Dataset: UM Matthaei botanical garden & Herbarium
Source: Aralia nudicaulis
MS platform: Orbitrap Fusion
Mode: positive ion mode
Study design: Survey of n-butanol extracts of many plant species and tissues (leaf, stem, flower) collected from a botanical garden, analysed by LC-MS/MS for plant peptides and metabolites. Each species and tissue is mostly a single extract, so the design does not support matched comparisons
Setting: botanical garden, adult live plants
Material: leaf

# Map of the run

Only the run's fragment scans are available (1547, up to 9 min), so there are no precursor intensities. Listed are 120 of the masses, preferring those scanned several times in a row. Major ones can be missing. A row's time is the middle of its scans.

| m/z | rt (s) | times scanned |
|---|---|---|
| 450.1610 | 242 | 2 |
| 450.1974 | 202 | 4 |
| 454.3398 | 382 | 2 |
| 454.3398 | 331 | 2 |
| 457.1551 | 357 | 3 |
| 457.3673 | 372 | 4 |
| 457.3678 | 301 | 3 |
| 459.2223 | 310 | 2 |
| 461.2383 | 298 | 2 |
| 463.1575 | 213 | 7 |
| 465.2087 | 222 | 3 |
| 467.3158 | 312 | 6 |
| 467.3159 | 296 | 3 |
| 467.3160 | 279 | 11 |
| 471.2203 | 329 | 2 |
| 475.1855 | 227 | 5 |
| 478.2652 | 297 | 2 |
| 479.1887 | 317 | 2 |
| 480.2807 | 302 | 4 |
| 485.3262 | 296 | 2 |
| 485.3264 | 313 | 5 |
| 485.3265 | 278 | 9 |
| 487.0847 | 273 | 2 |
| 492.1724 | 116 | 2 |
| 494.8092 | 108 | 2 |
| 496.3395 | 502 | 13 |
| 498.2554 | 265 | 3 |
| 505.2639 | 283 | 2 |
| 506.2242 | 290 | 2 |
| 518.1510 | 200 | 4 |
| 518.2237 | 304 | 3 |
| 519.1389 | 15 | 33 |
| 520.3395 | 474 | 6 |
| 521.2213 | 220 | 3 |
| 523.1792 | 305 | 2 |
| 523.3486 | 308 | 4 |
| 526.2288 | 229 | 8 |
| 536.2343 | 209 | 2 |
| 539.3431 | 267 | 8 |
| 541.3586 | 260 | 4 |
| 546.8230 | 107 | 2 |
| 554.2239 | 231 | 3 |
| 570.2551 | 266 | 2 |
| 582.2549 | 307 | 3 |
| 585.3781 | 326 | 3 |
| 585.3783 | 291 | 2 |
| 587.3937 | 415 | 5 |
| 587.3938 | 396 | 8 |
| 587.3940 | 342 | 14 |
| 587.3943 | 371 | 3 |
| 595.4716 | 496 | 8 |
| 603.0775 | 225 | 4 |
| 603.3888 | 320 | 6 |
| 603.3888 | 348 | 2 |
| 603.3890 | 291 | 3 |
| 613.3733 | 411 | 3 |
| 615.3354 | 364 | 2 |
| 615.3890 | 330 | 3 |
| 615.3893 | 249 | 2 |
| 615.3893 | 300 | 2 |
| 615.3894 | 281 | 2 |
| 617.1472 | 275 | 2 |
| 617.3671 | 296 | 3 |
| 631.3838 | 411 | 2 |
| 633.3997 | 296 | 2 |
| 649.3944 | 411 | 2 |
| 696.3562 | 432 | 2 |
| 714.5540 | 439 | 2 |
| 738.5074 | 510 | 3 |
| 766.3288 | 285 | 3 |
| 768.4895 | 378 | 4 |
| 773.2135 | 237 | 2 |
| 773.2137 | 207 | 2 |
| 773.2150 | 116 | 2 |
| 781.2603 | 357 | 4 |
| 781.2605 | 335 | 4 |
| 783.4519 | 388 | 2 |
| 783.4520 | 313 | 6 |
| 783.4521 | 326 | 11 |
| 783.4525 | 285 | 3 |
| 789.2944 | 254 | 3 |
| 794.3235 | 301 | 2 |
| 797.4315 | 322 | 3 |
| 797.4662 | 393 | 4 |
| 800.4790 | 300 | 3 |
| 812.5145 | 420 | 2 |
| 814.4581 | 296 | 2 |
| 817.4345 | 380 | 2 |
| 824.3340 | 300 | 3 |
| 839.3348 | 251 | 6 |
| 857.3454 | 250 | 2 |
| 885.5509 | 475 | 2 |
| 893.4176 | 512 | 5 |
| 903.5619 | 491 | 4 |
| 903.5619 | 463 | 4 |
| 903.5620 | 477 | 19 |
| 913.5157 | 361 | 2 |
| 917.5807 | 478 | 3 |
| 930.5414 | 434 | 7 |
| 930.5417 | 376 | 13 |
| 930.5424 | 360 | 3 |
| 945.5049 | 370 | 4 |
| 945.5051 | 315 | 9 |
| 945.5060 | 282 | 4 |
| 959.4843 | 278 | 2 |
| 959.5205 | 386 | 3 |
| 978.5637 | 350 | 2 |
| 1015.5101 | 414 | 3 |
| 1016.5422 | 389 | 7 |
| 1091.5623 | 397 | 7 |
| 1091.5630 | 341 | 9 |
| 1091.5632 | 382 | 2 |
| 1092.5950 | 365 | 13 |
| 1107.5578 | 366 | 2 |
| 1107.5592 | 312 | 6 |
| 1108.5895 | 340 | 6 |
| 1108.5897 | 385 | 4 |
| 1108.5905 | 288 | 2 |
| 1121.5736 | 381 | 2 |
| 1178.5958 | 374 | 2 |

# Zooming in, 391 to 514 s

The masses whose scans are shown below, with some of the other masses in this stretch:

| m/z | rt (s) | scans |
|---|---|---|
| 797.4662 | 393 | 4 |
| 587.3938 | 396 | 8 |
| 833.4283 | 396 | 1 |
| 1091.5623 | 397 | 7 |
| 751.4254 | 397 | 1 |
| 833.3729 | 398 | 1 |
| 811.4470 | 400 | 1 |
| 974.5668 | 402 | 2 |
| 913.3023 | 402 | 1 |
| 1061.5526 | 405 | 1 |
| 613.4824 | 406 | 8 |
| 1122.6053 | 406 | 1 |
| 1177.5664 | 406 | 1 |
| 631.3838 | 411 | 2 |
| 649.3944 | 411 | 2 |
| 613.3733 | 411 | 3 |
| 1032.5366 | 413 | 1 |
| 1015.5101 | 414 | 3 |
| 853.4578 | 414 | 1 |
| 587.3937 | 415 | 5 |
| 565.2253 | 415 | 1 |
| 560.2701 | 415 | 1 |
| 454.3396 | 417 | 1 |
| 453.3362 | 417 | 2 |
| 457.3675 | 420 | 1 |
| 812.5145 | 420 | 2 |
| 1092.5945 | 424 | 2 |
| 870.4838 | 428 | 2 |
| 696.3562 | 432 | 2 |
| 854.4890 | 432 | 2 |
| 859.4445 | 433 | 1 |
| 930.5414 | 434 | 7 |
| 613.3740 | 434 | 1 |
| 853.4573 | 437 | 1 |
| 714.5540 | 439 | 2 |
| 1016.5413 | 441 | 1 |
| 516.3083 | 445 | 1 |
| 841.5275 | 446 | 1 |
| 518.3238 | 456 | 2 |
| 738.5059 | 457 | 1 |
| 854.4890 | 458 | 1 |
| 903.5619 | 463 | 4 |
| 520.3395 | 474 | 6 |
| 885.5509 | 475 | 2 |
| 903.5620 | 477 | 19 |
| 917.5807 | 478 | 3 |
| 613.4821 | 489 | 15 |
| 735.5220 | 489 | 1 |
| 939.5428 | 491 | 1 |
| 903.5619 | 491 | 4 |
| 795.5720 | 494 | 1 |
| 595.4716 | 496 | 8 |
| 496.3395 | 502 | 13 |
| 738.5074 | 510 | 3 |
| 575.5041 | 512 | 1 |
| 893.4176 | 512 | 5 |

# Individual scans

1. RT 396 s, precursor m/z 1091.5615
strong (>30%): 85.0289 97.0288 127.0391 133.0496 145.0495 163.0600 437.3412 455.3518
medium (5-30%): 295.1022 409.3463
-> Tentatively CC1(C)CCC2(C(=O)OC3OC(COC4OC(CO)C(O)C(O)C4O)C(O)C(O)C3O)CCC3(C)C(=CCC4C5(C)CCC(OC6OC(CO)C(O)C(OC7OCC(O)C(O)C7O)C6O)C(C)(CO)C5CCC43C)C2C1 or a related isomer (C53H86O23, [M+H]+). Class: Prenol lipids.
Fragment ions: 455.3518: C30H47O3+; 437.3412: C30H45O2+; 409.3463: C29H45O+; 295.1022: C11H19O9+; 163.0600: C6H11O5+; 133.0496: C5H9O4+; 97.0288: C5H5O2+; 85.0289: C4H5O2+

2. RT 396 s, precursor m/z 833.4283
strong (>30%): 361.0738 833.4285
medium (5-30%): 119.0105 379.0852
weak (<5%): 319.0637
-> Tentatively CC1(C)CCC2(C(=O)O)CCC3(C)C(=CCC4C5(C)CCC(OC6OC(C(=O)O)C(O)C(O)C6OC6OC(CO)C(O)C(O)C6O)C(C)(CO)C5CCC43C)C2C1 or a related isomer (C42H66O15, [M+Na]+). Class: Prenol lipids.
Ranked candidates for C42H66O15 [M+Na]+: CC1(C)CCC2(C(=O)O)CCC3(C)C(=CCC4C5(C)CCC(OC6OC(C(=O)O)C(O)C(O)C6OC6OC(CO)C(O)C(O)C6O)C(C)(CO)C5CCC43C)C2C1, p=0.15; CC1(C)CCC2(C(=O)O)CCC3(C)C(=CCC4C5(C)C(O)CC(OC6OC(C(=O)O)C(O)C(OC7OC(CO)C(O)C(O)C7O)C6O)C(C)(C)C5CCC43C)C2C1, p=0.06; Azukisaponin III, CC1(C(=O)O)CCC2(C)CCC3(C)C(=CCC4C5(C)CCC(OC6OC(C(=O)O)C(O)C(O)C6OC6OC(CO)C(O)C(O)C6O)C(C)(CO)C5CCC43C)C2C1, p=0.05; CC1(C)CCC2(C(=O)OC3OC(CO)C(O)C(OC4OC(C(=O)O)C(O)C(O)C4O)C3O)CCC3(C)C(=CCC4C5(C)CCC(O)C(C)(CO)C5CCC43C)C2C1, p=0.04; other, p=0.70
Fragment ions: 833.4285: C42H66NaO15+ precursor; 379.0852: C12H20NaO12+; 361.0738: C12H18NaO11+; 319.0637: C10H16NaO10+; 119.0105: C5H4NaO2+

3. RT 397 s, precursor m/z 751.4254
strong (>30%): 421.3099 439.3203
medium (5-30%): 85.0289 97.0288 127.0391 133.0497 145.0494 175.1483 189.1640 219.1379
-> Level 3: related to the [M+H]+ ion of Cauloside C, CC1(C)CCC2(C(=O)O)CCC3(C)C(=CCC4C5(C)CCC(OC6OCC(O)C(O)C6OC6OC(CO)C(O)C(O)C6O)C(C)(CO)C5CCC43C)C2C1, with -CH4 (-16.0313 Da). So [M+H]+ of C40H62O13. The scaffold is a hypothesis.
Fragment ions: 439.3203: C29H43O3+; 421.3099: C29H41O2+; 219.1379: C14H19O2+; 175.1483: C13H19+; 133.0497: C5H9O4+; 97.0288: C5H5O2+; 85.0289: C4H5O2+

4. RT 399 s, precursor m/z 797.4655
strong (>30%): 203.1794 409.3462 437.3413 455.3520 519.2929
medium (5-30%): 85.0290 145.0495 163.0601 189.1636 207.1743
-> Likely formula C42H68O14 ([M+H]+, ion C42H69O14+). Class: Prenol lipids.
Ranked candidates for C42H68O14 [M+H]+: CC1(C)CCC2(C(=O)O)CCC3(C)C(=CCC4C5(C)CCC(OC6OC(CO)C(O)C(O)C6OC6OC(CO)C(O)C(O)C6O)C(C)(CO)C5CCC43C)C2C1, p=0.10; other, p=0.90
Fragment ions: 455.3520: C30H47O3+; 437.3413: C30H45O2+; 409.3462: C29H45O+; 207.1743: C14H23O+; 163.0601: C6H11O5+; 85.0290: C4H5O2+

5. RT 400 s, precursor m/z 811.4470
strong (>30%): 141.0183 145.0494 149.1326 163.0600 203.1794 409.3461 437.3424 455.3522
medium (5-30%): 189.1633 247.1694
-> Appears at about the same time as scan 2, and together they fit one molecule, C42H66O15, as [M+Na]+ there and [M+H]+ here. That would make the ion C42H67O15+.
Fragment ions: 455.3522: C30H47O3+; 437.3424: C30H45O2+; 409.3461: C29H45O+; 247.1694: C16H23O2+; 163.0600: C6H11O5+; 141.0183: C6H5O4+

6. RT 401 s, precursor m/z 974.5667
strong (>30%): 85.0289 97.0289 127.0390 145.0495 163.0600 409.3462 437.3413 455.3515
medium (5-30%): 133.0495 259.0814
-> Likely formula C49H80O18 ([M+NH4]+, ion C49H84NO18+). Class: Prenol lipids.
Fragment ions: 455.3515: C30H47O3+; 437.3413: C30H45O2+; 409.3462: C29H45O+; 259.0814: C11H15O7+; 163.0600: C6H11O5+; 133.0495: C5H9O4+; 97.0289: C5H5O2+; 85.0289: C4H5O2+

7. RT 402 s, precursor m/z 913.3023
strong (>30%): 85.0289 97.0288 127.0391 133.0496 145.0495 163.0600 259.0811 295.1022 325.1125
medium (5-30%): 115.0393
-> Best ion formula, uncertain: C34H57O28+.
Fragment ions: 325.1125: C12H21O10+; 295.1022: C11H19O9+; 259.0811: C11H15O7+; 163.0600: C6H11O5+; 133.0496: C5H9O4+; 115.0393: C5H7O3+; 97.0288: C5H5O2+; 85.0289: C4H5O2+

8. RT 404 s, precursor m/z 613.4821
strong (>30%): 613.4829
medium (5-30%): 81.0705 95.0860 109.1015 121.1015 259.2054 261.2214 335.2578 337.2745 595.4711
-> Likely formula C39H64O5 ([M+H]+, ion C39H65O5+). Class: Glycerolipids.
Fragment ions: 613.4829: C39H65O5+ precursor; 595.4711: C39H63O4+ (H2O lost); 337.2745: C21H37O3+; 335.2578: C21H35O3+; 261.2214: C18H29O+; 259.2054: C18H27O+; 109.1015: C8H13+; 95.0860: C7H11+; 81.0705: C6H9+

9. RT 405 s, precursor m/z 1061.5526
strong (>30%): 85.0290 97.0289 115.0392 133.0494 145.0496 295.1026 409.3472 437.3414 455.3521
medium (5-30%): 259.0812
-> Likely formula C52H84O22 ([M+H]+, ion C52H85O22+). Class: Prenol lipids.
Fragment ions: 455.3521: C30H47O3+; 437.3414: C30H45O2+; 409.3472: C29H45O+; 295.1026: C11H19O9+; 259.0812: C11H15O7+; 133.0494: C5H9O4+; 115.0392: C5H7O3+; 97.0289: C5H5O2+; 85.0290: C4H5O2+

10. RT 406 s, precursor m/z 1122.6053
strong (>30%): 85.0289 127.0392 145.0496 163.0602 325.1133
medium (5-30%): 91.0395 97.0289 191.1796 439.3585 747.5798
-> Likely formula C54H88O23 ([M+NH4]+, ion C54H92NO23+). Class: Prenol lipids.
Ranked candidates for C54H88O23 [M+NH4]+: Calenduloside D, CC1(C)CCC2(C(=O)OC3OC(CO)C(O)C(O)C3O)CCC3(C)C(=CCC4C5(C)CCC(OC6OC(CO)C(O)C(OC7OC(CO)C(O)C(O)C7O)C6OC6OC(CO)C(O)C(O)C6O)C(C)(C)C5CCC43C)C2C1, p=0.18; CC1(C)CCC2(C(=O)O)CCC3(C)C(=CCC4C5(C)CCC(OC6OC(CO)C(O)C(OC7OC(CO)C(O)C(OC8OC(CO)C(O)C(O)C8O)C7O)C6OC6OC(CO)C(O)C(O)C6O)C(C)(C)C5CCC43C)C2C1 (in silico), p=0.05; CC1(C)CCC2(C(=O)OC3OC(CO)C(O)C(O)C3OC3OC(CO)C(O)C(O)C3O)CCC3(C)C(=CCC4C5(C)CCC(OC6OC(CO)C(O)C(O)C6OC6OC(CO)C(O)C(O)C6O)C(C)(C)C5CCC43C)C2C1, p=0.04; other, p=0.73
Fragment ions: 439.3585: C30H47O2+; 325.1133: C12H21O10+; 163.0602: C6H11O5+; 97.0289: C5H5O2+; 91.0395: C3H7O3+; 85.0289: C4H5O2+

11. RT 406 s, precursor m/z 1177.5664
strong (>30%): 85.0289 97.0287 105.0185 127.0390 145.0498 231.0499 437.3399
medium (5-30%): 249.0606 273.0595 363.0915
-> Best ion formula, uncertain: C56H89O26+.
Fragment ions: 437.3399: C30H45O2+; 363.0915: C14H19O11+; 273.0595: C11H13O8+; 249.0606: C9H13O8+; 231.0499: C9H11O7+; 105.0185: C3H5O4+; 97.0287: C5H5O2+; 85.0289: C4H5O2+

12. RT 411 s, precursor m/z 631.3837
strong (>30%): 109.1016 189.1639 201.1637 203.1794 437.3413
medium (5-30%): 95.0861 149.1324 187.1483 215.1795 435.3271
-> Tentatively CC1(C)CCC2(C(=O)O)CCC3(C)C(=CCC4C5(C)CCC(OC6OC(C(=O)O)C(O)C(O)C6O)C(C)(CO)C5CCC43C)C2C1 or a related isomer (C36H56O10, [M+H-H2O]+).
Ranked candidates for C36H56O10 [M+H-H2O]+: CC1(C)CCC2(C(=O)O)CCC3(C)C(=CCC4C5(C)CCC(OC6OC(C(=O)O)C(O)C(O)C6O)C(C)(CO)C5CCC43C)C2C1, p=0.14; other, p=0.86
Fragment ions: 437.3413: C30H45O2+; 435.3271: C30H43O2+; 215.1795: C16H23+; 187.1483: C14H19+; 109.1016: C8H13+; 95.0861: C7H11+

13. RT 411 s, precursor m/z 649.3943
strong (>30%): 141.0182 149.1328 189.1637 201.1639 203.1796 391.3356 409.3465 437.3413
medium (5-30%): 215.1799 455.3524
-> Comes out with scan 12, and the two masses fit one molecule, C36H56O10, as [M+H-H2O]+ there and [M+H]+ here. CC1(C)CCC2(C(=O)O)CCC3(C)C(=CCC4C5(C)CCC(OC6OC(C(=O)O)C(O)C(O)C6O)C(C)(CO)C5CCC43C)C2C1 or a close isomer (C36H56O10, [M+H]+). Class: Prenol lipids.
Ranked candidates for C36H56O10 [M+H]+: CC1(C)CCC2(C(=O)O)CCC3(C)C(=CCC4C5(C)CCC(OC6OC(C(=O)O)C(O)C(O)C6O)C(C)(CO)C5CCC43C)C2C1, p=0.32; other, p=0.68
Fragment ions: 455.3524: C30H47O3+; 437.3413: C30H45O2+; 409.3465: C29H45O+; 391.3356: C29H43+; 215.1799: C16H23+; 141.0182: C6H5O4+

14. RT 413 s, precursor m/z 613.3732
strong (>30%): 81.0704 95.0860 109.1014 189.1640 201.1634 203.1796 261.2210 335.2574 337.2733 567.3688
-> Comes out with scan 12, and together they fit one molecule, C36H56O10, as [M+H-H2O]+ there and [M+H-2H2O]+ here. The ion is then C36H53O8+.
Fragment ions: 567.3688: C35H51O6+ (CH2O2 lost); 337.2733: C21H37O3+; 335.2574: C21H35O3+; 261.2210: C18H29O+; 109.1014: C8H13+; 95.0860: C7H11+; 81.0704: C6H9+

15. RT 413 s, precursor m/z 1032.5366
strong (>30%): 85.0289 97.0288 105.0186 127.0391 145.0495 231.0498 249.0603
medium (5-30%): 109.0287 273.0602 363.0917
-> Likely formula C50H78O21 ([M+NH4]+, ion C50H82NO21+). Class: Prenol lipids.
Fragment ions: 363.0917: C14H19O11+; 273.0602: C11H13O8+; 249.0603: C9H13O8+; 231.0498: C9H11O7+; 109.0287: C6H5O2+; 105.0186: C3H5O4+; 97.0288: C5H5O2+; 85.0289: C4H5O2+

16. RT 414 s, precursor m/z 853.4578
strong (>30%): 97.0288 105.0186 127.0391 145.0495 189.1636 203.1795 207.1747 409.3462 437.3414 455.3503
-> Likely formula C44H68O16 ([M+H]+, ion C44H69O16+). Class: Prenol lipids.
Fragment ions: 455.3503: C30H47O3+; 437.3414: C30H45O2+; 409.3462: C29H45O+; 207.1747: C14H23O+; 105.0186: C3H5O4+; 97.0288: C5H5O2+

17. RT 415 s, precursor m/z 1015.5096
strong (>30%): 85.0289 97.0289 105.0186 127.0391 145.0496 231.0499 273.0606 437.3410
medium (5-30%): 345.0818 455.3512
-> Elutes with scan 15, and together they fit one molecule, C50H78O21, as [M+NH4]+ there and [M+H]+ here. That would make the ion C50H79O21+.
Fragment ions: 455.3512: C30H47O3+; 437.3410: C30H45O2+; 345.0818: C14H17O10+; 273.0606: C11H13O8+; 231.0499: C9H11O7+; 105.0186: C3H5O4+; 97.0289: C5H5O2+; 85.0289: C4H5O2+

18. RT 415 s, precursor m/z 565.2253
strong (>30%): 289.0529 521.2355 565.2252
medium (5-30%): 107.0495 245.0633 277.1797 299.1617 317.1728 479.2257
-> Likely formula C26H38O12 ([M+Na]+, ion C26H38NaO12+).
Fragment ions: 565.2252: C26H38NaO12+ precursor; 521.2355: C25H38NaO10+ (CO2 lost); 479.2257: C23H36NaO9+ (C3H2O3 lost); 317.1728: C17H26NaO4+; 299.1617: C17H24NaO3+; 289.0529: C9H14NaO9+; 277.1797: C17H25O3+; 245.0633: C8H14NaO7+; 107.0495: C7H7O+

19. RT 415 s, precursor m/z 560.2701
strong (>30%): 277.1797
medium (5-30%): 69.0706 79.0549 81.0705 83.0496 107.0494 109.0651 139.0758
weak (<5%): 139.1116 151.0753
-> Appears at about the same time as scan 18, and the two masses fit one molecule, C26H38O12, as [M+Na]+ there and [M+NH4]+ here. So this ion is probably C26H42NO12+.
Fragment ions: 277.1797: C17H25O3+; 151.0753: C9H11O2+; 139.1116: C9H15O+; 139.0758: C8H11O2+; 109.0651: C7H9O+; 107.0494: C7H7O+; 83.0496: C5H7O+; 81.0705: C6H9+; 79.0549: C6H7+; 69.0706: C5H9+

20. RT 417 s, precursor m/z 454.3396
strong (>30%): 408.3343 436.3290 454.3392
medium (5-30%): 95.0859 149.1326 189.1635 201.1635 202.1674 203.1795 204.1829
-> The ion is C30H45O3+. The selected precursor is its M+1 isotope peak.

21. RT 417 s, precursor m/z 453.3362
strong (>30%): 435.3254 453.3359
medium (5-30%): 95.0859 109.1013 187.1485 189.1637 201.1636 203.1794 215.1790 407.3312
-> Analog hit: methyl betulonate | C=C(C)C1CCC2(C(=O)OC)CCC3(C)C(CCC4C5(C)CCC(=O)C(C)(C)C5CCC43C)C12 | [M+H]+ | delta -16.0313 | -CH4. Ion C30H45O3+, neutral C30H44O3. The link is tentative.
Fragment ions: 453.3359: C30H45O3+ precursor; 435.3254: C30H43O2+ (H2O lost); 215.1790: C16H23+; 187.1485: C14H19+; 109.1013: C8H13+; 95.0859: C7H11+

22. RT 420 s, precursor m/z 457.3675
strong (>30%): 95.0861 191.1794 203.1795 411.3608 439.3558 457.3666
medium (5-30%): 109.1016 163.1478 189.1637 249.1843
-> Likely formula C30H48O3 ([M+H]+, ion C30H49O3+).
Ranked candidates for C30H48O3 [M+H]+: Ursolic acid, CC1CCC2(C(=O)O)CCC3(C)C(=CCC4C5(C)CCC(O)C(C)(C)C5CCC43C)C2C1C, p=0.14; CC(C)C1CCC2(C(=O)O)CCC3(C)C(CCC4C5(C)CCC(=O)C(C)(C)C5CCC43C)C12, p=0.11; Oleanolic acid, CC1(C)CCC2(C(=O)O)CCC3(C)C(=CCC4C5(C)CCC(O)C(C)(C)C5CCC43C)C2C1, p=0.08; Bacosine, C=C(C)C1CCC2(C)CCC3(C(=O)O)C(CCC4C5(C)CCC(O)C(C)(C)C5CCC43C)C12, p=0.04; 28-oxoallobetulin, CC1(C)CCC23CCC4(C)C(CCC5C6(C)CCC(O)C(C)(C)C6CCC54C)C2C1OC3=O, p=0.04; other, p=0.59
Fragment ions: 457.3666: C30H49O3+ precursor; 439.3558: C30H47O2+ (H2O lost); 411.3608: C29H47O+ (CH2O2 lost); 249.1843: C16H25O2+; 109.1016: C8H13+; 95.0861: C7H11+

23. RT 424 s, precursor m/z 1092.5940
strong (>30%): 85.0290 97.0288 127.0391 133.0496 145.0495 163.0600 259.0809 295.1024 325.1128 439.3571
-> Tentatively CC1(C)CCC2(C(=O)OC3OC(CO)C(O)C(O)C3O)CCC3(C)C(=CCC4C5(C)CCC(OC6OC(CO)C(O)C(OC7OC(CO)C(O)C(O)C7OC7OCC(O)C(O)C7O)C6O)C(C)(C)C5CCC43C)C2C1 or a related isomer (C53H86O22, [M+NH4]+). Class: Prenol lipids.
Fragment ions: 439.3571: C30H47O2+; 325.1128: C12H21O10+; 295.1024: C11H19O9+; 259.0809: C11H15O7+; 163.0600: C6H11O5+; 133.0496: C5H9O4+; 97.0288: C5H5O2+; 85.0290: C4H5O2+

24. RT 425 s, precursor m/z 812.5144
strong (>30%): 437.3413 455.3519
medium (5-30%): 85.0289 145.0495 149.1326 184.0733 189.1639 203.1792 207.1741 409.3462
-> Likely formula C43H70O13 ([M+NH4]+, ion C43H74NO13+). Class: Prenol lipids.
Fragment ions: 455.3519: C30H47O3+; 437.3413: C30H45O2+; 409.3462: C29H45O+; 207.1741: C14H23O+; 85.0289: C4H5O2+

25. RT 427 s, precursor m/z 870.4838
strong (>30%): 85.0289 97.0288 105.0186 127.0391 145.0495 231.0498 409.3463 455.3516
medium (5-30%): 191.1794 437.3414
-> Likely formula C44H68O16 ([M+NH4]+, ion C44H72NO16+). Class: Prenol lipids.
Fragment ions: 455.3516: C30H47O3+; 437.3414: C30H45O2+; 409.3463: C29H45O+; 231.0498: C9H11O7+; 105.0186: C3H5O4+; 97.0288: C5H5O2+; 85.0289: C4H5O2+

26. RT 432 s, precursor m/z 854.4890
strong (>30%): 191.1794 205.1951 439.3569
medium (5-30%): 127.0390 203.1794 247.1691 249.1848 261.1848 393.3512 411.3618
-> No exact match. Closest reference: Wedelin, CC1(C)CCC2(C(=O)OC3OC(CO)C(O)C(O)C3O)CCC3(C)C(=CCC4C5(C)CCC(OC6OC(C(=O)O)C(O)C(O)C6O)C(C)(C)C5CCC43C)C2C1 ([M+NH4]+ 812.4791), shifted by +42.0106 (+C2H2O). Ion C44H72NO15+, neutral C44H68O15. The formula is firmer than the structure.
Fragment ions: 439.3569: C30H47O2+; 393.3512: C29H45+; 261.1848: C17H25O2+; 249.1848: C16H25O2+; 247.1691: C16H23O2+; 205.1951: C15H25+

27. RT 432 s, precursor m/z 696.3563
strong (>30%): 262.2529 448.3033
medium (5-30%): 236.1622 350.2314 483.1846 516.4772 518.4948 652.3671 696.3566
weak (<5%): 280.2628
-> Candidate ion formulas, none certain: C33H55NNaO13+ 0.12. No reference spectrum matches.

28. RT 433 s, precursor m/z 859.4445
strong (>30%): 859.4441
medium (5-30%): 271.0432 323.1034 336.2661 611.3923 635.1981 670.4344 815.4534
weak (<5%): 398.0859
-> Appears at about the same time as scan 26, and together they fit one molecule, C44H68O15, as [M+NH4]+ there and [M+Na]+ here. That would make the ion C44H68NaO15+.
Fragment ions: 859.4441: C44H68NaO15+ precursor; 815.4534: C43H68NaO13+ (CO2 lost); 398.0859: C17H18O11+•; 336.2661: C21H36O3+•; 271.0432: C9H12NaO8+

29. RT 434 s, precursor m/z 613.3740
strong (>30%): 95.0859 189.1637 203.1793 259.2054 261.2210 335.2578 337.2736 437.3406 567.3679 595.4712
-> The ion is C36H53O8+. Class: Prenol lipids.
Fragment ions: 567.3679: C35H51O6+ (CH2O2 lost); 437.3406: C30H45O2+; 337.2736: C21H37O3+; 335.2578: C21H35O3+; 261.2210: C18H29O+; 259.2054: C18H27O+; 95.0859: C7H11+

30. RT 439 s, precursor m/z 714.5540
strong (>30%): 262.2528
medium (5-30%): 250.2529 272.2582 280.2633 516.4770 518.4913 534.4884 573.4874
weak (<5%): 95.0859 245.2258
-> Tentatively the lipid HexCer 34:2;O3 (C40H75NO9, [M+H]+).
Fragment ions: 573.4874: C37H65O4+; 534.4884: C34H64NO3+; 518.4913: C34H64NO2+; 516.4770: C34H62NO2+; 280.2633: C18H34NO+; 272.2582: C16H34NO2+; 262.2528: C18H32N+; 250.2529: C17H32N+; 245.2258: C18H29+; 95.0859: C7H11+

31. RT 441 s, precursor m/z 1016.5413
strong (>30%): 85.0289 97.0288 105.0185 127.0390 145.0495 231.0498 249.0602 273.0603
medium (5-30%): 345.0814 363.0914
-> Likely formula C50H78O20 ([M+NH4]+, ion C50H82NO20+). Class: Prenol lipids.
Fragment ions: 363.0914: C14H19O11+; 345.0814: C14H17O10+; 273.0603: C11H13O8+; 249.0602: C9H13O8+; 231.0498: C9H11O7+; 105.0185: C3H5O4+; 97.0288: C5H5O2+; 85.0289: C4H5O2+

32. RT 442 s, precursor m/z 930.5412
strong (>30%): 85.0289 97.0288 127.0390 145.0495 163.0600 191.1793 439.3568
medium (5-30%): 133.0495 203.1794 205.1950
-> Tentatively CC1(C)CCC2(C(=O)O)CCC3(C)C(=CCC4C5(C)CCC(OC6OC(COC7OCC(O)C(O)C7O)C(O)C(O)C6OC6OC(CO)C(O)C(O)C6O)C(C)(C)C5CCC43C)C2C1 or a related isomer (C47H76O17, [M+NH4]+). Class: Prenol lipids.
Fragment ions: 439.3568: C30H47O2+; 205.1950: C15H25+; 163.0600: C6H11O5+; 133.0495: C5H9O4+; 97.0288: C5H5O2+; 85.0289: C4H5O2+

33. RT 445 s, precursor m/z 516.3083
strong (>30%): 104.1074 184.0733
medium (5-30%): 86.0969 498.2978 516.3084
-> Fragments are those of a lysophosphatidylcholine. Mass fits LPC 18:4, C26H46NO7P, as [M+H]+.
Fragment ions: 516.3084: C26H47NO7P+ precursor; 498.2978: C26H45NO6P+ (H2O lost); 184.0733: C5H15NO4P+; 104.1074: C5H14NO+; 86.0969: C5H12N+

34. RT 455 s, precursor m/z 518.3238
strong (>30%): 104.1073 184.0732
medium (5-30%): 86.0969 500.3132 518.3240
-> [M+H]+ of LPC 18:3, C26H48NO7P (rule-based lipid annotation).
Fragment ions: 518.3240: C26H49NO7P+ precursor; 500.3132: C26H47NO6P+ (H2O lost); 184.0732: C5H15NO4P+; 104.1073: C5H14NO+; 86.0969: C5H12N+

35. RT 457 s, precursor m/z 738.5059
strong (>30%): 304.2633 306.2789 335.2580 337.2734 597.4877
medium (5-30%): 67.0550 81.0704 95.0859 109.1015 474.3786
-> Fragments are those of a phosphatidylethanolamine. Mass fits PE 36:5, C41H72NO8P, as [M+H]+. Only the total of carbons and double bonds is known.
Fragment ions: 597.4877: C39H65O4+; 337.2734: C21H37O3+; 335.2580: C21H35O3+; 306.2789: C20H36NO+; 304.2633: C20H34NO+; 109.1015: C8H13+; 95.0859: C7H11+; 81.0704: C6H9+; 67.0550: C5H7+

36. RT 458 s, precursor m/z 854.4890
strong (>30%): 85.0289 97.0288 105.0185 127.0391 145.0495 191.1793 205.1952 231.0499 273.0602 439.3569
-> Likely formula C44H68O15 ([M+NH4]+, ion C44H72NO15+). Class: Prenol lipids.
Fragment ions: 439.3569: C30H47O2+; 273.0602: C11H13O8+; 231.0499: C9H11O7+; 205.1952: C15H25+; 105.0185: C3H5O4+; 97.0288: C5H5O2+; 85.0289: C4H5O2+

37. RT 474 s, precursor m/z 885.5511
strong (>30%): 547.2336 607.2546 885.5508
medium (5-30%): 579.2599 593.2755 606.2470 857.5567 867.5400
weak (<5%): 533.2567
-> Tentatively Pheophytin-b, C=Cc1c(C)c2cc3nc(c4c5[nH]c(cc6nc(cc1[nH]2)C(C=O)=C6CC)c(C)c5C(=O)C4C(=O)OC)C(CCC(=O)OCC=C(C)CCCC(C)CCCC(C)CCCC(C)C)C3C or a related isomer (C55H72N4O6, [M+H]+). Class: Tetrapyrroles and derivatives. This scan alone may not settle the call.
Fragment ions: 885.5508: C55H73N4O6+ precursor; 867.5400: C55H71N4O5+ (H2O lost); 857.5567: C54H73N4O5+ (CO lost); 607.2546: C35H35N4O6+; 606.2470: C35H34N4O6+•; 593.2755: C35H37N4O5+; 579.2599: C34H35N4O5+; 547.2336: C33H31N4O4+

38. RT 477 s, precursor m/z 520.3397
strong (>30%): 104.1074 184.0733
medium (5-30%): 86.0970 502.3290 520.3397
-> Lipid: LPC 18:2 (C26H50NO7P, [M+H]+). Double-bond position and branching are not determined.
Fragment ions: 520.3397: C26H51NO7P+ precursor; 502.3290: C26H49NO6P+ (H2O lost); 184.0733: C5H15NO4P+; 104.1074: C5H14NO+; 86.0970: C5H12N+

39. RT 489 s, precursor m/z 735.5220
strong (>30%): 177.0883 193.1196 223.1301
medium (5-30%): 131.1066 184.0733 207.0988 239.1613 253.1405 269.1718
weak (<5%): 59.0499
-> Fragments with one fitting formula: 131.1066 C7H15O2+. Candidate ion formulas, none certain: C37H76NaO12+ 0.29. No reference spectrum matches.

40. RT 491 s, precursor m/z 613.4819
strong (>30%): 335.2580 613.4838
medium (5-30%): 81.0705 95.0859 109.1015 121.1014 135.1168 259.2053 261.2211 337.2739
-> Likely formula C39H64O5 ([M+H]+, ion C39H65O5+). Class: Glycerolipids.
Fragment ions: 613.4838: C39H65O5+ precursor; 337.2739: C21H37O3+; 335.2580: C21H35O3+; 261.2211: C18H29O+; 259.2053: C18H27O+; 109.1015: C8H13+; 95.0859: C7H11+; 81.0705: C6H9+

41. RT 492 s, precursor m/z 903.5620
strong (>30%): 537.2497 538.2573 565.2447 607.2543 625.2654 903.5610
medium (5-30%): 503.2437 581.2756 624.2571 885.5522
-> Tentatively C=Cc1c(C)c2cc3nc(c4c5nc(cc6[nH]c(cc1[nH]2)c(C)c6CC)C(C)=C5C(=O)OC4(O)C(=O)OC)C(CCC(=O)OCC=C(C)CCCC(C)CCCC(C)CCCC(C)C)C3C or a related isomer (C55H74N4O7, [M+H]+). Class: Tetrapyrroles and derivatives.
Fragment ions: 903.5610: C55H75N4O7+ precursor; 885.5522: C55H73N4O6+ (H2O lost); 625.2654: C35H37N4O7+; 624.2571: C35H36N4O7+•; 607.2543: C35H35N4O6+; 581.2756: C34H37N4O5+; 565.2447: C33H33N4O5+; 537.2497: C32H33N4O4+

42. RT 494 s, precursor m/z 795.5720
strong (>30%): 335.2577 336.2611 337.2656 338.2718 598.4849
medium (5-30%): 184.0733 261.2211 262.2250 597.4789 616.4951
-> Best ion formula, uncertain: C45H81NO8P+. The selected precursor is its M+1 isotope peak.

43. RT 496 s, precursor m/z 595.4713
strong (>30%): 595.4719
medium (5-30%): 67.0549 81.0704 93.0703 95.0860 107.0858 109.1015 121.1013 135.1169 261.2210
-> The ion is C39H63O4+. Class: Glycerolipids.
Fragment ions: 595.4719: C39H63O4+ precursor; 261.2210: C18H29O+; 109.1015: C8H13+; 107.0858: C8H11+; 95.0860: C7H11+; 93.0703: C7H9+; 81.0704: C6H9+; 67.0549: C5H7+

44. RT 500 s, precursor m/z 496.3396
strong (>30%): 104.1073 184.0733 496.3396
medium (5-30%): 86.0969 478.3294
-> LPC 16:0, C24H50NO7P, [M+H]+; lysophosphatidylcholine by its class-specific fragments. Branching and the place of the chain on the backbone are not determined.
Fragment ions: 496.3396: C24H51NO7P+ precursor; 478.3294: C24H49NO6P+ (H2O lost); 184.0733: C5H15NO4P+; 104.1073: C5H14NO+; 86.0969: C5H12N+

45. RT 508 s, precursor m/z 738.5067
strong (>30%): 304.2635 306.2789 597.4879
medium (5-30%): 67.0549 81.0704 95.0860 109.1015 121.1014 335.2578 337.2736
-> Fragments are those of a phosphatidylethanolamine. Mass fits PE 36:5, C41H72NO8P, as [M+H]+.
Fragment ions: 597.4879: C39H65O4+; 337.2736: C21H37O3+; 335.2578: C21H35O3+; 306.2789: C20H36NO+; 304.2635: C20H34NO+; 109.1015: C8H13+; 95.0860: C7H11+; 81.0704: C6H9+; 67.0549: C5H7+

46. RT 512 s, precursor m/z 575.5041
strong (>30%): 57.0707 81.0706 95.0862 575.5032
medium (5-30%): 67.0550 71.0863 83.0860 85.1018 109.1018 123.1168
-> Likely formula C37H68O5 ([M+H-H2O]+, ion C37H67O4+). Class: Glycerolipids.
Fragment ions: 575.5032: C37H67O4+ precursor; 123.1168: C9H15+; 109.1018: C8H13+; 95.0862: C7H11+; 85.1018: C6H13+; 83.0860: C6H11+; 81.0706: C6H9+; 71.0863: C5H11+; 67.0550: C5H7+; 57.0707: C4H9+

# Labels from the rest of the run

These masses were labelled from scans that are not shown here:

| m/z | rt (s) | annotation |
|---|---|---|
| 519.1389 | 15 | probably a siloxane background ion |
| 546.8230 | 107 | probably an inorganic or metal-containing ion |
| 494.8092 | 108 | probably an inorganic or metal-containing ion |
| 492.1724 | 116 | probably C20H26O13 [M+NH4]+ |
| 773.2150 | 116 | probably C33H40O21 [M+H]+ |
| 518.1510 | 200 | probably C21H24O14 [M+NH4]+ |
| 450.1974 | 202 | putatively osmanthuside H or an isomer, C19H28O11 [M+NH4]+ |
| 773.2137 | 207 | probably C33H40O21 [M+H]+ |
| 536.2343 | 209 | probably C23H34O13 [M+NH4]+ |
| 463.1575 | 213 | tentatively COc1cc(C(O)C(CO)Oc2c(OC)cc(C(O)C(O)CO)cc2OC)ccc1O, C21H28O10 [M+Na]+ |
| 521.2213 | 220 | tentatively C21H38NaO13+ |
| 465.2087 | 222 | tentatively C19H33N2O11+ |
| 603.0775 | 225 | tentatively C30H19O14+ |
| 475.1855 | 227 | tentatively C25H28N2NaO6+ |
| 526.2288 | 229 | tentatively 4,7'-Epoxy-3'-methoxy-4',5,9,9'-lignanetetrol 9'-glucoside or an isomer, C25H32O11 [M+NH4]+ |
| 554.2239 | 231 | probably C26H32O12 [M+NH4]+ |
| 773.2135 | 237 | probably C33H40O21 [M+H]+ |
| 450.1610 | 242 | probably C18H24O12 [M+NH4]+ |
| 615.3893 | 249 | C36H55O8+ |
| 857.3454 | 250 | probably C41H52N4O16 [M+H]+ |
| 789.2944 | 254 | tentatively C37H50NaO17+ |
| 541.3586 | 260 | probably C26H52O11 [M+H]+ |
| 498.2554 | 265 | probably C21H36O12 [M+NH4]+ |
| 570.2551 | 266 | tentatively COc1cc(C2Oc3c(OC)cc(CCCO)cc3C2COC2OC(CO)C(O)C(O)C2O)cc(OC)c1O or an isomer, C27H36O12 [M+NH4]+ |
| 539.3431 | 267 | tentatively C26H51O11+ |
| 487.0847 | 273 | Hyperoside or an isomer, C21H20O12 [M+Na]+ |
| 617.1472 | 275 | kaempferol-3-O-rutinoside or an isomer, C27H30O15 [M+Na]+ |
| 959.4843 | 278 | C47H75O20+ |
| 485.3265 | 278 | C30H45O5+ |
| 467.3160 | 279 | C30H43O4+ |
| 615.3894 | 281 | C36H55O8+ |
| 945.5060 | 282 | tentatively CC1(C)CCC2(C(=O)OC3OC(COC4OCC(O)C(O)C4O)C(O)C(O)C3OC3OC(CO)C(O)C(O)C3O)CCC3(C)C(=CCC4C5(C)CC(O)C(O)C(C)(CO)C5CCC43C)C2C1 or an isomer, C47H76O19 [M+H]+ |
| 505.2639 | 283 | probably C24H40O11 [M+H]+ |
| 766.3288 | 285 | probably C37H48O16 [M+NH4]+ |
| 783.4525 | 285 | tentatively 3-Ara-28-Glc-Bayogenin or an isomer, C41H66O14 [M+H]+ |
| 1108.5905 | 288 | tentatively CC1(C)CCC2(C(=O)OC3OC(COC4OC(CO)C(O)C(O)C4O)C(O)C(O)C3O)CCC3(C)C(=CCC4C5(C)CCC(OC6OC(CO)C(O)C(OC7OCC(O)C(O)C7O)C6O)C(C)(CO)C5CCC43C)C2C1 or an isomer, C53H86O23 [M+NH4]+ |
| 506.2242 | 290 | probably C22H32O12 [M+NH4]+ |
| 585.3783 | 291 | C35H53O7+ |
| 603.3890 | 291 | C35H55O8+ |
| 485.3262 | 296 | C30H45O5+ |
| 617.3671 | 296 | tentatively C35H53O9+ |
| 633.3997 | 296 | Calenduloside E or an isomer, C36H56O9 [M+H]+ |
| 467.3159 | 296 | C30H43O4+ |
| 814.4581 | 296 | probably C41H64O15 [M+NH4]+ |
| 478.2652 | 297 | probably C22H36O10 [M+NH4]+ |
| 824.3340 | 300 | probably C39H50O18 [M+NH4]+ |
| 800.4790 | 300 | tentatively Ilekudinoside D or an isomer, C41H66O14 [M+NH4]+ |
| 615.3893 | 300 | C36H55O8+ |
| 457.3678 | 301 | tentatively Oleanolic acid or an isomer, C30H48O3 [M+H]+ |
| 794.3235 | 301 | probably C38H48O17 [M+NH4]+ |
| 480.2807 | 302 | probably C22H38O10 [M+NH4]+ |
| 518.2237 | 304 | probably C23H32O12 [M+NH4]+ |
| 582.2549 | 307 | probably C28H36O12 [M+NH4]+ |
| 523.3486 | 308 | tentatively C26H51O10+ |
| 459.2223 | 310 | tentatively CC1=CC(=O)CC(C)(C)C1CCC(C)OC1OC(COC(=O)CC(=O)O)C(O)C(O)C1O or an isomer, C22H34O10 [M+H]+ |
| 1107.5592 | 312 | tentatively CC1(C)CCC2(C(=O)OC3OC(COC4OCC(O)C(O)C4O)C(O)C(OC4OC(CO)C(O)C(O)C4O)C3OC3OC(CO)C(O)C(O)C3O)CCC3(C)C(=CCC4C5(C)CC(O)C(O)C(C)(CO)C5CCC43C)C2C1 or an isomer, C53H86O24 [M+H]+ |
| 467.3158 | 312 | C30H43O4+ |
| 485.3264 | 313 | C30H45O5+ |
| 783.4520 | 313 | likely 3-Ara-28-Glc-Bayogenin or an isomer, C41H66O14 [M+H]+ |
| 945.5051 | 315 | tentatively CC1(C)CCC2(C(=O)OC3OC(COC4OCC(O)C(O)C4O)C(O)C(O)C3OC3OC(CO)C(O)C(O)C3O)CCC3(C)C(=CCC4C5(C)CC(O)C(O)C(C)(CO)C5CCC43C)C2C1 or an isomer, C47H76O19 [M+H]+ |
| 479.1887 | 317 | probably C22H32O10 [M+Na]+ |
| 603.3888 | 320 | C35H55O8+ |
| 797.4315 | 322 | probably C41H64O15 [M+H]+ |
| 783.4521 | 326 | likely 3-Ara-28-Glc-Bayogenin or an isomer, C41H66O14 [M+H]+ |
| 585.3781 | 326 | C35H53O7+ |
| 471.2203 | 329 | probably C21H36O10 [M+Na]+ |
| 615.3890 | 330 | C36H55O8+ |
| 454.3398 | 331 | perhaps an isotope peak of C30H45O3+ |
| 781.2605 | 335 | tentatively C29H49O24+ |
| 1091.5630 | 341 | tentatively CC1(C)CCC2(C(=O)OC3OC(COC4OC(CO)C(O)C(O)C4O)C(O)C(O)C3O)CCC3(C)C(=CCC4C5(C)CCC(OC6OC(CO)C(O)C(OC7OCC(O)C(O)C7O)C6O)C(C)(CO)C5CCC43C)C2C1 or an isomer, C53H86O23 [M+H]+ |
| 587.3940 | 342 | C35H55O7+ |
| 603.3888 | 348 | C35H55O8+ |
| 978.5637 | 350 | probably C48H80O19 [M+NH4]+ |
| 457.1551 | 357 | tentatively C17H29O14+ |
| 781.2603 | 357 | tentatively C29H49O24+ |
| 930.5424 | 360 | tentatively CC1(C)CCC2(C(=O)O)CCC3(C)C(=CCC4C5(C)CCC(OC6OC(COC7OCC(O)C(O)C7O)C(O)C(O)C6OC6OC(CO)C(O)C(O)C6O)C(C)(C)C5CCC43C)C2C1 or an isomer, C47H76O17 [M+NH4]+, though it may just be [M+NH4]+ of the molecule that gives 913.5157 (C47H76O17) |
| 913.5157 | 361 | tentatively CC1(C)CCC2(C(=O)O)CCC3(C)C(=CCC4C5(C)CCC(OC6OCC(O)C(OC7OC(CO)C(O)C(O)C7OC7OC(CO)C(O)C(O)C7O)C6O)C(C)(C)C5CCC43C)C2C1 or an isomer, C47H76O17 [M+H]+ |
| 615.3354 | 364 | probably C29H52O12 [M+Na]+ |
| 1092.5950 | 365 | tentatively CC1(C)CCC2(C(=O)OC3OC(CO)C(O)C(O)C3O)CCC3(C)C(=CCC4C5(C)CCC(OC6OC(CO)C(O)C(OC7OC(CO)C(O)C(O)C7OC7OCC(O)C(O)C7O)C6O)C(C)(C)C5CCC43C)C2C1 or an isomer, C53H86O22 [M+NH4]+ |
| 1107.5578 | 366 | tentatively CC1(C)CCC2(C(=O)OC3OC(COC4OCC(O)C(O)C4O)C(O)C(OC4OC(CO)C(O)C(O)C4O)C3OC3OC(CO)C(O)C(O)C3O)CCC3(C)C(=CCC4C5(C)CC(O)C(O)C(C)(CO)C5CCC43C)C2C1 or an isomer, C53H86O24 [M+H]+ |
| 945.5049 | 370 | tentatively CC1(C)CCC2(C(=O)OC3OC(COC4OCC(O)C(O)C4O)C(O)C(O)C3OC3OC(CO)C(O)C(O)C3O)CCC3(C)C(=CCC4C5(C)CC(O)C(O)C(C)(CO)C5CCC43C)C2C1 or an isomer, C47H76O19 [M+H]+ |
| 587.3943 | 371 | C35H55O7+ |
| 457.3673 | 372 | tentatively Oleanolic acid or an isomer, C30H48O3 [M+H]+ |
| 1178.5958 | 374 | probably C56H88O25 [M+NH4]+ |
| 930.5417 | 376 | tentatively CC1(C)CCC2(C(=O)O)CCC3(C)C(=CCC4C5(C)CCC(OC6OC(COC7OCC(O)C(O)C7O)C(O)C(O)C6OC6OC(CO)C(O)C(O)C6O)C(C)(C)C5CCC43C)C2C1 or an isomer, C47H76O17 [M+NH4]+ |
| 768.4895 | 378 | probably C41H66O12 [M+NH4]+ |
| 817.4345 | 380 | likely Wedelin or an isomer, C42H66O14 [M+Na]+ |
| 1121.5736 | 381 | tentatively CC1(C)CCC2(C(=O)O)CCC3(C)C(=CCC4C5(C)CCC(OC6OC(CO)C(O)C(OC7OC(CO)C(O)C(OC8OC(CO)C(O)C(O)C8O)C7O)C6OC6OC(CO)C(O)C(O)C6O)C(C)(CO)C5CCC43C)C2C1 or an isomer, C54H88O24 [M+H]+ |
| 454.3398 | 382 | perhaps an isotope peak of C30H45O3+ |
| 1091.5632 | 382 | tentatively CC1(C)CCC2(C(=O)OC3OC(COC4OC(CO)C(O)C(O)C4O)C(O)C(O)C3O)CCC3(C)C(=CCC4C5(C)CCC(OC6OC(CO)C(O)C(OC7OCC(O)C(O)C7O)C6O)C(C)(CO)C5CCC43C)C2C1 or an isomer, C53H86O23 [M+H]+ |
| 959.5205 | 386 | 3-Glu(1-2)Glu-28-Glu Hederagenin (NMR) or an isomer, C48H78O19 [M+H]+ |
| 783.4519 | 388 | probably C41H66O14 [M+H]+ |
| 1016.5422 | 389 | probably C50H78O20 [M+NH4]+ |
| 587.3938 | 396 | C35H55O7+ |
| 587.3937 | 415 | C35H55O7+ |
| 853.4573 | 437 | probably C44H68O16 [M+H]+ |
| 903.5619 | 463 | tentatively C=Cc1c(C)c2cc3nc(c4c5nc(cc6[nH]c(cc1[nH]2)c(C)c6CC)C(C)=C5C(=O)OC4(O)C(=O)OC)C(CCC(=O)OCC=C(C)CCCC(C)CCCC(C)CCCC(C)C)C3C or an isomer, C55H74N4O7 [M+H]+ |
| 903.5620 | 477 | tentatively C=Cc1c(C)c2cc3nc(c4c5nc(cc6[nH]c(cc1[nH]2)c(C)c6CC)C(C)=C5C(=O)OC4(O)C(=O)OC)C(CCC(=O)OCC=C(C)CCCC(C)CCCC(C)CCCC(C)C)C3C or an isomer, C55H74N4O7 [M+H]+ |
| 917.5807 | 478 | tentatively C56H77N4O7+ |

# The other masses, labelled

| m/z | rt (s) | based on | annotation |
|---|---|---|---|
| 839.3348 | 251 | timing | probably [M+H-H2O]+ of the molecule that gives 857.3454 (C41H52N4O16) |
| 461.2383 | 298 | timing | probably [M+H]+ of the molecule that gives 478.2652 (C22H36O10) |
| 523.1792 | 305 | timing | probably [M+Na]+ of the molecule that gives 518.2237 (C23H32O12) |
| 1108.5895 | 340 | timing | probably [M+NH4]+ of the molecule that gives 1091.5630 (C53H86O23) |
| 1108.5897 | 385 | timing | probably [M+NH4]+ of the molecule that gives 1091.5632 (C53H86O23) |
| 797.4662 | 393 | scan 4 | probably C42H68O14 [M+H]+ |
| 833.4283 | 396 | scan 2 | tentatively CC1(C)CCC2(C(=O)O)CCC3(C)C(=CCC4C5(C)CCC(OC6OC(C(=O)O)C(O)C(O)C6OC6OC(CO)C(O)C(O)C6O)C(C)(CO)C5CCC43C)C2C1 or an isomer, C42H66O15 [M+Na]+ |
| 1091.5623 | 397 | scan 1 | tentatively CC1(C)CCC2(C(=O)OC3OC(COC4OC(CO)C(O)C(O)C4O)C(O)C(O)C3O)CCC3(C)C(=CCC4C5(C)CCC(OC6OC(CO)C(O)C(OC7OCC(O)C(O)C7O)C6O)C(C)(CO)C5CCC43C)C2C1 or an isomer, C53H86O23 [M+H]+ |
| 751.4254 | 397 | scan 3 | probably C40H62O13 [M+H]+ |
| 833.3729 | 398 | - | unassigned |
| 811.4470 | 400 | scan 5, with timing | probably [M+H]+ of the molecule that gives 833.4283 (C42H66O15) |
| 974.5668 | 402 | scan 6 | probably C49H80O18 [M+NH4]+ |
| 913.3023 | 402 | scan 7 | tentatively C34H57O28+ |
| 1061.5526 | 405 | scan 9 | probably C52H84O22 [M+H]+ |
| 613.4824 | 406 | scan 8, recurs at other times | probably C39H64O5 [M+H]+ (perhaps background, or a peak's tail) |
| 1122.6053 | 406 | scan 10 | probably C54H88O23 [M+NH4]+ |
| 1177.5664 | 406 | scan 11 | tentatively C56H89O26+ |
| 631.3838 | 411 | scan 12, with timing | probably [M+H-H2O]+ of the molecule that gives 649.3944 (C36H56O10) |
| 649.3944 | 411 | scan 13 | CC1(C)CCC2(C(=O)O)CCC3(C)C(=CCC4C5(C)CCC(OC6OC(C(=O)O)C(O)C(O)C6O)C(C)(CO)C5CCC43C)C2C1 or an isomer, C36H56O10 [M+H]+ |
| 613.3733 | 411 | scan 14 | C36H53O8+ |
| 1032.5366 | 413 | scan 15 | probably C50H78O21 [M+NH4]+ |
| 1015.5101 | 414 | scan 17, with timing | probably [M+H]+ of the molecule that gives 1032.5366 (C50H78O21) |
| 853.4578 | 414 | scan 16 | probably C44H68O16 [M+H]+ |
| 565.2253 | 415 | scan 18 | probably C26H38O12 [M+Na]+ |
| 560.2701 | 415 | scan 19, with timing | probably [M+NH4]+ of the molecule that gives 565.2253 (C26H38O12) |
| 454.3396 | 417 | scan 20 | perhaps an isotope peak of C30H45O3+ |
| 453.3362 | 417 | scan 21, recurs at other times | probably C30H44O3 [M+H]+ (perhaps background, or a peak's tail) |
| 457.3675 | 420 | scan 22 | probably C30H48O3 [M+H]+ |
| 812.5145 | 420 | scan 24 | probably C43H70O13 [M+NH4]+ |
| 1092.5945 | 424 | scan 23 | tentatively CC1(C)CCC2(C(=O)OC3OC(CO)C(O)C(O)C3O)CCC3(C)C(=CCC4C5(C)CCC(OC6OC(CO)C(O)C(OC7OC(CO)C(O)C(O)C7OC7OCC(O)C(O)C7O)C6O)C(C)(C)C5CCC43C)C2C1 or an isomer, C53H86O22 [M+NH4]+ |
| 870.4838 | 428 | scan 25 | probably C44H68O16 [M+NH4]+ |
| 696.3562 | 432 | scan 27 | unassigned |
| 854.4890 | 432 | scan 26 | probably C44H68O15 [M+NH4]+ |
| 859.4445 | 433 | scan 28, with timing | probably [M+Na]+ of the molecule that gives 854.4890 (C44H68O15) |
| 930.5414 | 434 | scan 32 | tentatively CC1(C)CCC2(C(=O)O)CCC3(C)C(=CCC4C5(C)CCC(OC6OC(COC7OCC(O)C(O)C7O)C(O)C(O)C6OC6OC(CO)C(O)C(O)C6O)C(C)(C)C5CCC43C)C2C1 or an isomer, C47H76O17 [M+NH4]+ |
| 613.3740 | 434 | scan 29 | C36H53O8+ |
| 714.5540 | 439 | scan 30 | tentatively HexCer 34:2;O3, C40H75NO9 [M+H]+ |
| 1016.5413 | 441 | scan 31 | probably C50H78O20 [M+NH4]+ |
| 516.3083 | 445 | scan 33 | LPC 18:4, C26H46NO7P [M+H]+ |
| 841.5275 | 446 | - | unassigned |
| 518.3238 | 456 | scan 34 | LPC 18:3, C26H48NO7P [M+H]+ |
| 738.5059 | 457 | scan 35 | PE 36:5, C41H72NO8P [M+H]+ |
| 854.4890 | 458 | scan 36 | probably C44H68O15 [M+NH4]+ |
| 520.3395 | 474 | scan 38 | LPC 18:2, C26H50NO7P [M+H]+ |
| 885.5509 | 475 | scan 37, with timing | tentatively Pheophytin-b or an isomer, C55H72N4O6 [M+H]+, though it may just be [M+H-H2O]+ of the molecule that gives 903.5620 (C55H74N4O7) |
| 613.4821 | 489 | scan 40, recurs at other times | probably C39H64O5 [M+H]+ (perhaps background, or a peak's tail) |
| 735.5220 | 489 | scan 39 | unassigned |
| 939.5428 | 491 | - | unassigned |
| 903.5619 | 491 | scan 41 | tentatively C=Cc1c(C)c2cc3nc(c4c5nc(cc6[nH]c(cc1[nH]2)c(C)c6CC)C(C)=C5C(=O)OC4(O)C(=O)OC)C(CCC(=O)OCC=C(C)CCCC(C)CCCC(C)CCCC(C)C)C3C or an isomer, C55H74N4O7 [M+H]+ |
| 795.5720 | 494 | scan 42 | perhaps an isotope peak of C45H81NO8P+ |
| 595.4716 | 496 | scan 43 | C39H63O4+ |
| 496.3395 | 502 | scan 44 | LPC 16:0, C24H50NO7P [M+H]+ |
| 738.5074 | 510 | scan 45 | PE 36:5, C41H72NO8P [M+H]+ |
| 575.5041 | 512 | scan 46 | probably C37H68O5 [M+H-H2O]+ |
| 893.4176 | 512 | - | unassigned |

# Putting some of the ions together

- At 250 s, 2 masses probably come from one molecule, C41H52N4O16: 857.3454 [M+H]+ and 839.3348 [M+H-H2O]+.
- At 297 s, 2 masses probably come from one molecule, C22H36O10: 478.2652 [M+NH4]+ and 461.2383 [M+H]+.
- At 304 s, 2 masses probably come from one molecule, C23H32O12: 518.2237 [M+NH4]+ and 523.1792 [M+Na]+.
- At 341 s, 2 masses probably come from one molecule, tentatively CC1(C)CCC2(C(=O)OC3OC(COC4OC(CO)C(O)C(O)C4O)C(O)C(O)C3O)CCC3(C)C(=CCC4C5(C)CCC(OC6OC(CO)C(O)C(OC7OCC(O)C(O)C7O)C6O)C(C)(CO)C5CCC43C)C2C1 or an isomer (C53H86O23): 1091.5630 [M+H]+ and 1108.5895 [M+NH4]+.
- At 382 s, 2 masses probably come from one molecule, tentatively CC1(C)CCC2(C(=O)OC3OC(COC4OC(CO)C(O)C(O)C4O)C(O)C(O)C3O)CCC3(C)C(=CCC4C5(C)CCC(OC6OC(CO)C(O)C(OC7OCC(O)C(O)C7O)C6O)C(C)(CO)C5CCC43C)C2C1 or an isomer (C53H86O23): 1091.5632 [M+H]+ and 1108.5897 [M+NH4]+.
- At 396 s, 2 masses probably come from one molecule, tentatively CC1(C)CCC2(C(=O)O)CCC3(C)C(=CCC4C5(C)CCC(OC6OC(C(=O)O)C(O)C(O)C6OC6OC(CO)C(O)C(O)C6O)C(C)(CO)C5CCC43C)C2C1 or an isomer (C42H66O15): 833.4283 [M+Na]+ and 811.4470 [M+H]+.
- At 411 s, 2 masses probably come from one molecule, CC1(C)CCC2(C(=O)O)CCC3(C)C(=CCC4C5(C)CCC(OC6OC(C(=O)O)C(O)C(O)C6O)C(C)(CO)C5CCC43C)C2C1 or an isomer (C36H56O10): 649.3944 [M+H]+ and 631.3838 [M+H-H2O]+.
- At 413 s, 2 masses probably come from one molecule, C50H78O21: 1032.5366 [M+NH4]+ and 1015.5101 [M+H]+.
- At 415 s, 2 masses probably come from one molecule, C26H38O12: 565.2253 [M+Na]+ and 560.2701 [M+NH4]+.
- At 432 s, 2 masses probably come from one molecule, C44H68O15: 854.4890 [M+NH4]+ and 859.4445 [M+Na]+.